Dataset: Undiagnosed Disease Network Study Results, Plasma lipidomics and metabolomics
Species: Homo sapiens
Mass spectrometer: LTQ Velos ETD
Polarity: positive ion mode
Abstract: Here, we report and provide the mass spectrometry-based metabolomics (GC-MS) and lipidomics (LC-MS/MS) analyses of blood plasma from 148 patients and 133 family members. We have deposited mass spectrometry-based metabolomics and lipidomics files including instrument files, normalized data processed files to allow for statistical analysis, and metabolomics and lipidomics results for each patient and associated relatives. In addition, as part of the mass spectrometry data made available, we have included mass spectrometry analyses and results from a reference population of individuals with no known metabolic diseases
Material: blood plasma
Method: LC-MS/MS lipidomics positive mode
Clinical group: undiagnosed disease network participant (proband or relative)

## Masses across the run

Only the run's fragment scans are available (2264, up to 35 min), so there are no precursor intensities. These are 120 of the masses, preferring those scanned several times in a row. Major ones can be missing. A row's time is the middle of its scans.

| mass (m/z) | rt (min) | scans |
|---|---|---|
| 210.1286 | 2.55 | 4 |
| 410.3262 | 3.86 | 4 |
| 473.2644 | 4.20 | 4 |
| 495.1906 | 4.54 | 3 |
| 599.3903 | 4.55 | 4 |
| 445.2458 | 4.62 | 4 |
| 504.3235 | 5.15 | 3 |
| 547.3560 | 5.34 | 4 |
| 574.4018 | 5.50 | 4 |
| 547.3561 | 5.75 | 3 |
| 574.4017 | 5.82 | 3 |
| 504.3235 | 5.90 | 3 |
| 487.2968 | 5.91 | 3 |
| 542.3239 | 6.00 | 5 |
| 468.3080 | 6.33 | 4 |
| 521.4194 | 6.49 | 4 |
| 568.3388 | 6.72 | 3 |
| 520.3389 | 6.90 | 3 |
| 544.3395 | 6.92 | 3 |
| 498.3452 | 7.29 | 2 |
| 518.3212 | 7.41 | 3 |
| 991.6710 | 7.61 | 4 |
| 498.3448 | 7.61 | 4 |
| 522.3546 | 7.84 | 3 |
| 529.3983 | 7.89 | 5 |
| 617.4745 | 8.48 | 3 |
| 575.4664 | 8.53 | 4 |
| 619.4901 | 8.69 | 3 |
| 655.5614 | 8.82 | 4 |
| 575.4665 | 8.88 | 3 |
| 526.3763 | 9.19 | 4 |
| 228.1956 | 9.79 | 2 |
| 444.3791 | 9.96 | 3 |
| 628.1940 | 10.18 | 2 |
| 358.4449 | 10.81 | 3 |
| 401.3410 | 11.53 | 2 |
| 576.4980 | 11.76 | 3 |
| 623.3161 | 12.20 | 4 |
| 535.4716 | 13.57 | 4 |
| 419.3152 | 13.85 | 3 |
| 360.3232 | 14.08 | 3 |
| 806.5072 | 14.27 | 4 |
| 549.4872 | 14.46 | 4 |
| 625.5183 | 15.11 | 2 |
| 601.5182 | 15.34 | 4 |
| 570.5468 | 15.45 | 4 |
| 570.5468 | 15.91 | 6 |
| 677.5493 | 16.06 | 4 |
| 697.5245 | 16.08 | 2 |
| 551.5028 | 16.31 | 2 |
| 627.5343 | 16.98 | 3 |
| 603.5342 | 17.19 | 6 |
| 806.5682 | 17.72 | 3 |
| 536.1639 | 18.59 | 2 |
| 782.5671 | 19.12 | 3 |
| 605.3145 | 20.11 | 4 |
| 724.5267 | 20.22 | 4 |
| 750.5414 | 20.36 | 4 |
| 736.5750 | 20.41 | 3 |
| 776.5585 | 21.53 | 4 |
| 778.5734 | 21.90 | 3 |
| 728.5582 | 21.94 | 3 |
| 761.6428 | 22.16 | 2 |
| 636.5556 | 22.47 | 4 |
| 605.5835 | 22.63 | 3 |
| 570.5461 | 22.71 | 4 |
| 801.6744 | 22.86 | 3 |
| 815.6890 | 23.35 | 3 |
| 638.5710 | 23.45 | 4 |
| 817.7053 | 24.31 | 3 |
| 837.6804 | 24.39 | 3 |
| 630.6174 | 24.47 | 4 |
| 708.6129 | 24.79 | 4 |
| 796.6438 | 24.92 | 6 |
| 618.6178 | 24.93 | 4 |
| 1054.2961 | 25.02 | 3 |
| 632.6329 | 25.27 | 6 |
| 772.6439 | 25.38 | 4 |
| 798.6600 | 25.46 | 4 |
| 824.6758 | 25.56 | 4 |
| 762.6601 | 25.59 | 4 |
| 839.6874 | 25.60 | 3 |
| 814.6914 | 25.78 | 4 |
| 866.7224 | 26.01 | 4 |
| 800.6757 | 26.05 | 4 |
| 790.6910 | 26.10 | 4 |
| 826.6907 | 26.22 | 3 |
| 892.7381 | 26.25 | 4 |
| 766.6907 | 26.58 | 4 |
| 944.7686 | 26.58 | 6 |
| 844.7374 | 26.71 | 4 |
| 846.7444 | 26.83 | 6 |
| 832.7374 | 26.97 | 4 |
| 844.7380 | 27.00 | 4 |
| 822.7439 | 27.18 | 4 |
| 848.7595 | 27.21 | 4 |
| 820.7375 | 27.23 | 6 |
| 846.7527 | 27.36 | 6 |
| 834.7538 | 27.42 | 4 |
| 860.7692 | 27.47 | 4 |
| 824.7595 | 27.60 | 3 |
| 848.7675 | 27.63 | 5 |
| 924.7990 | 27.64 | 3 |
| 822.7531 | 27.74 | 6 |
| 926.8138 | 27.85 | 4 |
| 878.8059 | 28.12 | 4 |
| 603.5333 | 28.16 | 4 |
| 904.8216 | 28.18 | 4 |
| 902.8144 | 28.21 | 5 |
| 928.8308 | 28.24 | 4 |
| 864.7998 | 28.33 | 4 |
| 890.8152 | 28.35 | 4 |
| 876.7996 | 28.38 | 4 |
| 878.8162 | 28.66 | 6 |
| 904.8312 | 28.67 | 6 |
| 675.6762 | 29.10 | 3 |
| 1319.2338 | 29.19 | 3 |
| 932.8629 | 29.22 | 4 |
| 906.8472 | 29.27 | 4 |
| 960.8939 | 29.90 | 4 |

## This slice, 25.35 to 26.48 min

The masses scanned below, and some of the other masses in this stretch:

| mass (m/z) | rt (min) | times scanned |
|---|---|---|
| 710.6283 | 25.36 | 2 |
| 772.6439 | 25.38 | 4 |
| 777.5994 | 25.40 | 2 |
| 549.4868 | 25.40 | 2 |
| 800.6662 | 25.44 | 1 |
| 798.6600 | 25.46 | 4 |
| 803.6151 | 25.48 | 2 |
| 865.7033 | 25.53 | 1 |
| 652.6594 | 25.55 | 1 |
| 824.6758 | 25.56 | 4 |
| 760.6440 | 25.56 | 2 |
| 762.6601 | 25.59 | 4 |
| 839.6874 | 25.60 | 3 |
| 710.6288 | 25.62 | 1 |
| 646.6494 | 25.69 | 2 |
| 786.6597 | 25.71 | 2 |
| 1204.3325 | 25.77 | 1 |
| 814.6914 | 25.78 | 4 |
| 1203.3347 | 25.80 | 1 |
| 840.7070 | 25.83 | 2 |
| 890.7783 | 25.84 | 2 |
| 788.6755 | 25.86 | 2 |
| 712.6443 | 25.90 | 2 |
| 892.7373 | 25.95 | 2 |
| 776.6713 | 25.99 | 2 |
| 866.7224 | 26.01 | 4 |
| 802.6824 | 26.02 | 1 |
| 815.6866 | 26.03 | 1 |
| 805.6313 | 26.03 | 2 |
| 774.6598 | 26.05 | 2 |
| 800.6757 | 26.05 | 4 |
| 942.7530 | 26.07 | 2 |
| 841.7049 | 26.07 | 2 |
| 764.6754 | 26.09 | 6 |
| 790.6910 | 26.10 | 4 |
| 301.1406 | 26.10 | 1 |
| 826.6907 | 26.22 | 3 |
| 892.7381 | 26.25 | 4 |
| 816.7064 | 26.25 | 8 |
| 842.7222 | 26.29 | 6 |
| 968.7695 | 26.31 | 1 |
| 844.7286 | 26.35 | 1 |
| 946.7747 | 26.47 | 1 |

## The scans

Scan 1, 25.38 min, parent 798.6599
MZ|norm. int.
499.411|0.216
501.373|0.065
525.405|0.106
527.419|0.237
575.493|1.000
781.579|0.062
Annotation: The ion is C50H88NO6+. A better scan would help confirm this.
Peaks: m/z 575.493 C36H65NO4+•

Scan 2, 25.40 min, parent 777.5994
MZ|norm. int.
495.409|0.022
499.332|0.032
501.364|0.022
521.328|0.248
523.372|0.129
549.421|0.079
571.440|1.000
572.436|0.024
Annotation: The ion is C48H82NaO6+. This ion alone may not settle the call.

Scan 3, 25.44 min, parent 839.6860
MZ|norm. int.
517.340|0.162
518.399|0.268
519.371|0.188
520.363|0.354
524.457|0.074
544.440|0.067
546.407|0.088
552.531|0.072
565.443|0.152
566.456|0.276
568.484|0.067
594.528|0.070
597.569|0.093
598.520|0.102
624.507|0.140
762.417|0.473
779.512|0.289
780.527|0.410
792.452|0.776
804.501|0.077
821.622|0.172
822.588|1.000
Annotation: Tentative composition C52H91N2O6+. This ion alone may not settle the call. Some main peaks are unassigned, so the spectrum may be mixed.

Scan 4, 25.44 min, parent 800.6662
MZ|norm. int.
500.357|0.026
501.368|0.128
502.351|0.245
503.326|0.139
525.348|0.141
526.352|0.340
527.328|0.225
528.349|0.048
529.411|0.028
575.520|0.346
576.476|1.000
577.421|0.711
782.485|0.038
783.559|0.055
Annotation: Tentative composition C50H88NO6+. What was isolated is the M+2 isotope of that ion.

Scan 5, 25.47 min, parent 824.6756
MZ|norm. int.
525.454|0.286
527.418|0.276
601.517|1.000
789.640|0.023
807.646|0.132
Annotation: The ion is C52H90NO6+.

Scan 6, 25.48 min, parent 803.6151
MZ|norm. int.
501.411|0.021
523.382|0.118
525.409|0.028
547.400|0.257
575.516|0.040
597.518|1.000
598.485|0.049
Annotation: Tentative composition C50H84NaO6+. A better scan would help confirm this.

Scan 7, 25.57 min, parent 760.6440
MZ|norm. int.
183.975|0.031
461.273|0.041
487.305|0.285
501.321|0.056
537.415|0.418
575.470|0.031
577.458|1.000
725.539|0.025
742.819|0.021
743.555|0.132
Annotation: Tentative composition C47H86NO6+. A better scan would help confirm this. Some main peaks are unassigned, so the spectrum may be mixed.

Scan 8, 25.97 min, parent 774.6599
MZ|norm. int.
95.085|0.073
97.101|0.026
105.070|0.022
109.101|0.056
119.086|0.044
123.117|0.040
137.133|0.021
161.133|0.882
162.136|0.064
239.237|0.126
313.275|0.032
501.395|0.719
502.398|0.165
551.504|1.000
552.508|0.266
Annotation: Likely formula C48H84O6 ([M+NH4]+, ion C48H88NO6+). Class: Glycerolipids.
Peaks: m/z 551.504 C35H67O4+; m/z 501.395 C32H53O4+; m/z 239.237 C16H31O+; m/z 161.133 C12H17+; m/z 119.086 C9H11+; m/z 109.101 C8H13+; m/z 95.085 C7H11+

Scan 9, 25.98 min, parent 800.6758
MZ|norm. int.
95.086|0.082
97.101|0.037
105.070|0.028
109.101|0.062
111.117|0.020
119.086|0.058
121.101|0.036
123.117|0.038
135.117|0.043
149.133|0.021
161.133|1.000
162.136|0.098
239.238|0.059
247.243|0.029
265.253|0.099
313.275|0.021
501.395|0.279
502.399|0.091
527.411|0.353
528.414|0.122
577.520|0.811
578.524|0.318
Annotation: Tentative composition C50H90NO6+.
Peaks: m/z 577.520 C37H69O4+; m/z 527.411 C34H55O4+; m/z 501.395 C32H53O4+; m/z 265.253 C18H33O+; m/z 239.238 C16H31O+; m/z 161.133 C12H17+; m/z 135.117 C10H15+; m/z 119.086 C9H11+; m/z 109.101 C8H13+; m/z 95.086 C7H11+

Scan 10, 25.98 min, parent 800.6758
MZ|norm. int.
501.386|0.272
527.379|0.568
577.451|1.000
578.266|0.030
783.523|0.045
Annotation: The ion is C50H90NO6+. A better scan would help confirm this.

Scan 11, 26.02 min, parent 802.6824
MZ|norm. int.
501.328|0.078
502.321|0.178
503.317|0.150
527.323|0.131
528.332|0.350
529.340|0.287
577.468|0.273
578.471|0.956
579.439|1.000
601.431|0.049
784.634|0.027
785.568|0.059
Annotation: Tentative composition C50H90NO6+. What was isolated is the M+2 isotope of that ion.

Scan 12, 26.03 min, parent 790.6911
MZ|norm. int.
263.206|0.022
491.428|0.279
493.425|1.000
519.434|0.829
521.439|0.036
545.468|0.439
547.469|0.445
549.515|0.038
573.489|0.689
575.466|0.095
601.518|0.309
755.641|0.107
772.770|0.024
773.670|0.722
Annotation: Likely formula C49H88O6 ([M+NH4]+, ion C49H92NO6+).

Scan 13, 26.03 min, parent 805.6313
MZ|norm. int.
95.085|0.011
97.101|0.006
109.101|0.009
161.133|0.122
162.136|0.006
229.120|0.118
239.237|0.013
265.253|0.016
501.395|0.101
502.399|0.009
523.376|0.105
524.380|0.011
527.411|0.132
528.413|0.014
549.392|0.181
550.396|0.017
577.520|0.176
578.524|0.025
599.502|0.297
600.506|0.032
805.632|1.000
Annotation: Tentative composition C50H86NaO6+.
Peaks: m/z 805.632 precursor; m/z 599.502 C37H68NaO4+; m/z 577.520 C37H69O4+; m/z 549.392 C34H54NaO4+; m/z 527.411 C34H55O4+; m/z 523.376 C32H52NaO4+; m/z 501.395 C32H53O4+; m/z 265.253 C18H33O+; m/z 239.237 C16H31O+; m/z 229.120 C13H18NaO2+; m/z 161.133 C12H17+

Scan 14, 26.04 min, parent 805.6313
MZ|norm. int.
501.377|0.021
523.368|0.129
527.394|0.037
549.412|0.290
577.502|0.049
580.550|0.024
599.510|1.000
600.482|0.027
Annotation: The ion is C50H86NaO6+. This ion alone may not settle the call. Some main peaks are unassigned, so the spectrum may be mixed.

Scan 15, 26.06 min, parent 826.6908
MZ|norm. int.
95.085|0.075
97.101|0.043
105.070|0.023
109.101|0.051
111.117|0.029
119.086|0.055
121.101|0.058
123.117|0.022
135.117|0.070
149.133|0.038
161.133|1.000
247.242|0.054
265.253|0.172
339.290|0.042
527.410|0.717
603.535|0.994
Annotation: Tentative composition C52H92NO6+.
Peaks: m/z 603.535 C39H71O4+; m/z 527.410 C34H55O4+; m/z 339.290 C21H39O3+; m/z 265.253 C18H33O+; m/z 247.242 C18H31+; m/z 161.133 C12H17+; m/z 135.117 C10H15+; m/z 121.101 C9H13+; m/z 119.086 C9H11+; m/z 109.101 C8H13+; m/z 97.101 C7H13+; m/z 95.085 C7H11+

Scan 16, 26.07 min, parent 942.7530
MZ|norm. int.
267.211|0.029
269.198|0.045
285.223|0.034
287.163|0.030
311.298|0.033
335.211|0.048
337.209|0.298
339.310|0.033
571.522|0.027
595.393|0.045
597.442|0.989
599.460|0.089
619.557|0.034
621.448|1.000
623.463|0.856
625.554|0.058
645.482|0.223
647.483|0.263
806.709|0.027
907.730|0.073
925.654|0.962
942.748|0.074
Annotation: Tentative composition C61H100NO6+.

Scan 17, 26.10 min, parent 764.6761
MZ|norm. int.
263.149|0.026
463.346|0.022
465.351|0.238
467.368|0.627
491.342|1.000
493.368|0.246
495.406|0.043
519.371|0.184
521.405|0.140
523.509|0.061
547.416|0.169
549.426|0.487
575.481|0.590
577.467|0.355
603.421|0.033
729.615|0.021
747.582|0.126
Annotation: The ion is C47H90NO6+. A better scan would help confirm this. Some main peaks are unassigned, so the spectrum may be mixed.

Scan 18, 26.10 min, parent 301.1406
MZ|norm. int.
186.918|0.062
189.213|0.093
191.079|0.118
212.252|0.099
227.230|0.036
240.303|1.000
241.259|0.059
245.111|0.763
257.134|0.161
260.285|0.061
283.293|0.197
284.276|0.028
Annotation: Tentative composition C16H22NaO4+. A better scan would help confirm this. Some main peaks are unassigned, so the spectrum may be mixed.

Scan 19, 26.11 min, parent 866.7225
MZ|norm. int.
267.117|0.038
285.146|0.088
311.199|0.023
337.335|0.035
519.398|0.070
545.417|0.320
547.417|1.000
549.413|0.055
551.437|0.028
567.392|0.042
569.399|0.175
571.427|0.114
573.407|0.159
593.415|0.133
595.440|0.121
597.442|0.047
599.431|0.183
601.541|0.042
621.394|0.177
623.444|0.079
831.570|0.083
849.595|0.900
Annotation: Tentative composition C55H96NO6+. Some main peaks are unassigned, so the spectrum may be mixed.

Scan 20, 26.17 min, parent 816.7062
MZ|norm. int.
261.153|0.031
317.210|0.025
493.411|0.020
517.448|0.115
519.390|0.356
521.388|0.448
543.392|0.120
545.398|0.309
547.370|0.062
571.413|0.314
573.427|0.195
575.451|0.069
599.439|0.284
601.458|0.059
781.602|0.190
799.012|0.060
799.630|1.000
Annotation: Tentative composition C51H94NO6+. Some main peaks are unassigned, so the spectrum may be mixed.

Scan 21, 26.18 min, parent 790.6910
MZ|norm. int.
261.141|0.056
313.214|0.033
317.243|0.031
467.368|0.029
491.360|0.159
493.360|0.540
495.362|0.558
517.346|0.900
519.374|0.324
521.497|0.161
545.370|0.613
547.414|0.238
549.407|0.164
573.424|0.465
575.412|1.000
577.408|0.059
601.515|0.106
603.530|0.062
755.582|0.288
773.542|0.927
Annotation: Tentative composition C49H92NO6+. Some main peaks are unassigned, so the spectrum may be mixed.

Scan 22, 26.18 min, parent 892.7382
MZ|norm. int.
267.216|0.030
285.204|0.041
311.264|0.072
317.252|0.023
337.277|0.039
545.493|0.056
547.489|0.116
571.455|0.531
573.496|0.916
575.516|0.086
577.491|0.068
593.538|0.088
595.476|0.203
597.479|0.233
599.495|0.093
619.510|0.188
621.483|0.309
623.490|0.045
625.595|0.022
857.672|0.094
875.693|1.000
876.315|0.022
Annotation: The ion is C57H98NO6+.

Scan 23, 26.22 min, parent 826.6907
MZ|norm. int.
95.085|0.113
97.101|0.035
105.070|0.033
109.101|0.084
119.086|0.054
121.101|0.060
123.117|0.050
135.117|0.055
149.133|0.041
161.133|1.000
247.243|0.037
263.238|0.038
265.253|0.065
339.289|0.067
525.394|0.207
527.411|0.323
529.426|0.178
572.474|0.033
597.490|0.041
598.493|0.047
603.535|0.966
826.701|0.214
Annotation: Tentative composition C52H92NO6+.
Peaks: m/z 826.701 precursor; m/z 603.535 C39H71O4+; m/z 597.490 C39H65O4+; m/z 529.426 C34H57O4+; m/z 527.411 C34H55O4+; m/z 525.394 C34H53O4+; m/z 339.289 C21H39O3+; m/z 265.253 C18H33O+; m/z 161.133 C12H17+; m/z 149.133 C11H17+; m/z 135.117 C10H15+; m/z 123.117 C9H15+; m/z 121.101 C9H13+; m/z 119.086 C9H11+; m/z 109.101 C8H13+; m/z 95.085 C7H11+

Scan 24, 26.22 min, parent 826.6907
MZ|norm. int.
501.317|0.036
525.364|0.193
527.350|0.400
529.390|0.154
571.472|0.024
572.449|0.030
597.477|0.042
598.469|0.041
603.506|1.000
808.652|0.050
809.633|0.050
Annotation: Tentative composition C50H93NNaO6+. This ion alone may not settle the call. Some main peaks are unassigned, so the spectrum may be mixed.

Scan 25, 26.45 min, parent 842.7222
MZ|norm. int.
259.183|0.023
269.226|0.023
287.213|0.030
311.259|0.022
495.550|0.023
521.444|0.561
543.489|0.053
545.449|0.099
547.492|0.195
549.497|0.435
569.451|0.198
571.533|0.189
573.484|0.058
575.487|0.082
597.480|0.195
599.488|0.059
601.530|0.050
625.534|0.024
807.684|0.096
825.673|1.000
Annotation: Tentative composition C53H96NO6+.

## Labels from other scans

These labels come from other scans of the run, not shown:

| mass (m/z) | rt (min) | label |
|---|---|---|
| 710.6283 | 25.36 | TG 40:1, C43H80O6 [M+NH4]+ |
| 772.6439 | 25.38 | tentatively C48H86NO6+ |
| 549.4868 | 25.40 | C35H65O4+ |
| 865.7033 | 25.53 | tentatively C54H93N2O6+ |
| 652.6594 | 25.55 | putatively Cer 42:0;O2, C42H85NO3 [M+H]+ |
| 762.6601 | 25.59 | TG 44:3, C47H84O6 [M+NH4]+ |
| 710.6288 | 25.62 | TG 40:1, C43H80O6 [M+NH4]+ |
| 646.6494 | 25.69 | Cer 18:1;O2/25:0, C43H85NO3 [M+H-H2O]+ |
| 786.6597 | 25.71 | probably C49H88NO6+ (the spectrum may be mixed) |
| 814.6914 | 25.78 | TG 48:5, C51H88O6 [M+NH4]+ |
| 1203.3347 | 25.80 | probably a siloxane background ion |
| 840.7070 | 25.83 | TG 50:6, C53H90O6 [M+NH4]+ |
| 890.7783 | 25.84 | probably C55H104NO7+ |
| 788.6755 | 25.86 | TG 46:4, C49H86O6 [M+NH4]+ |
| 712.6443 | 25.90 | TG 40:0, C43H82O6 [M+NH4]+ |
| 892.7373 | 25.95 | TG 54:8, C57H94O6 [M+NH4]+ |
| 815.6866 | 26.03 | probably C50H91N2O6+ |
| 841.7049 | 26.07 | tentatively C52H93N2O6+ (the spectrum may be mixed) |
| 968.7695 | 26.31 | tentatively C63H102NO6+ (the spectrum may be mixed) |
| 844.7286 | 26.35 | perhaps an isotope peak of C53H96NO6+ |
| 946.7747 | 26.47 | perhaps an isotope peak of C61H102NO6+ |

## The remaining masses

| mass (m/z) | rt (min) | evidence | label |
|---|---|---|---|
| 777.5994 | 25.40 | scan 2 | probably C48H82NaO6+ |
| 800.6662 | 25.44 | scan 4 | perhaps an isotope peak of C50H88NO6+ |
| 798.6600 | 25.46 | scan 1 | probably C50H88NO6+ |
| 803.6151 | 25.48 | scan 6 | tentatively C50H84NaO6+ |
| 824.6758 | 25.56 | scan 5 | probably C52H90NO6+ |
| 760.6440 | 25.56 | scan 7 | tentatively C47H86NO6+ (the spectrum may be mixed) |
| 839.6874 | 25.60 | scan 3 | tentatively C52H91N2O6+ (the spectrum may be mixed) |
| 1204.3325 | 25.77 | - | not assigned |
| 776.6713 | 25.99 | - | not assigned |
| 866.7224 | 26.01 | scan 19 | tentatively C55H96NO6+ (the spectrum may be mixed) |
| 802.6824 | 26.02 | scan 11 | perhaps an isotope peak of C50H90NO6+ |
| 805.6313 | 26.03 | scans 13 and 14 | tentatively C50H86NaO6+ |
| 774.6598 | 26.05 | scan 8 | probably C48H84O6 [M+NH4]+ |
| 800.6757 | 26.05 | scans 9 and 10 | tentatively C50H90NO6+ |
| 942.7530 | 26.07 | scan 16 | tentatively C61H100NO6+ |
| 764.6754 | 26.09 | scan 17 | probably C47H90NO6+ (the spectrum may be mixed) |
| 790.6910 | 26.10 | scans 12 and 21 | probably C49H88O6 [M+NH4]+ |
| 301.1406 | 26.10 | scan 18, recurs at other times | tentatively C16H22NaO4+ (the spectrum may be mixed) (perhaps background, or a peak's tail) |
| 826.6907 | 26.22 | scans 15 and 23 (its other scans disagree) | tentatively C52H92NO6+ |
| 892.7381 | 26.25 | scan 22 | probably C57H98NO6+ |
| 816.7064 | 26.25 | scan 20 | tentatively C51H94NO6+ (the spectrum may be mixed) |
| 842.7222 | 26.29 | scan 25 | tentatively C53H96NO6+ |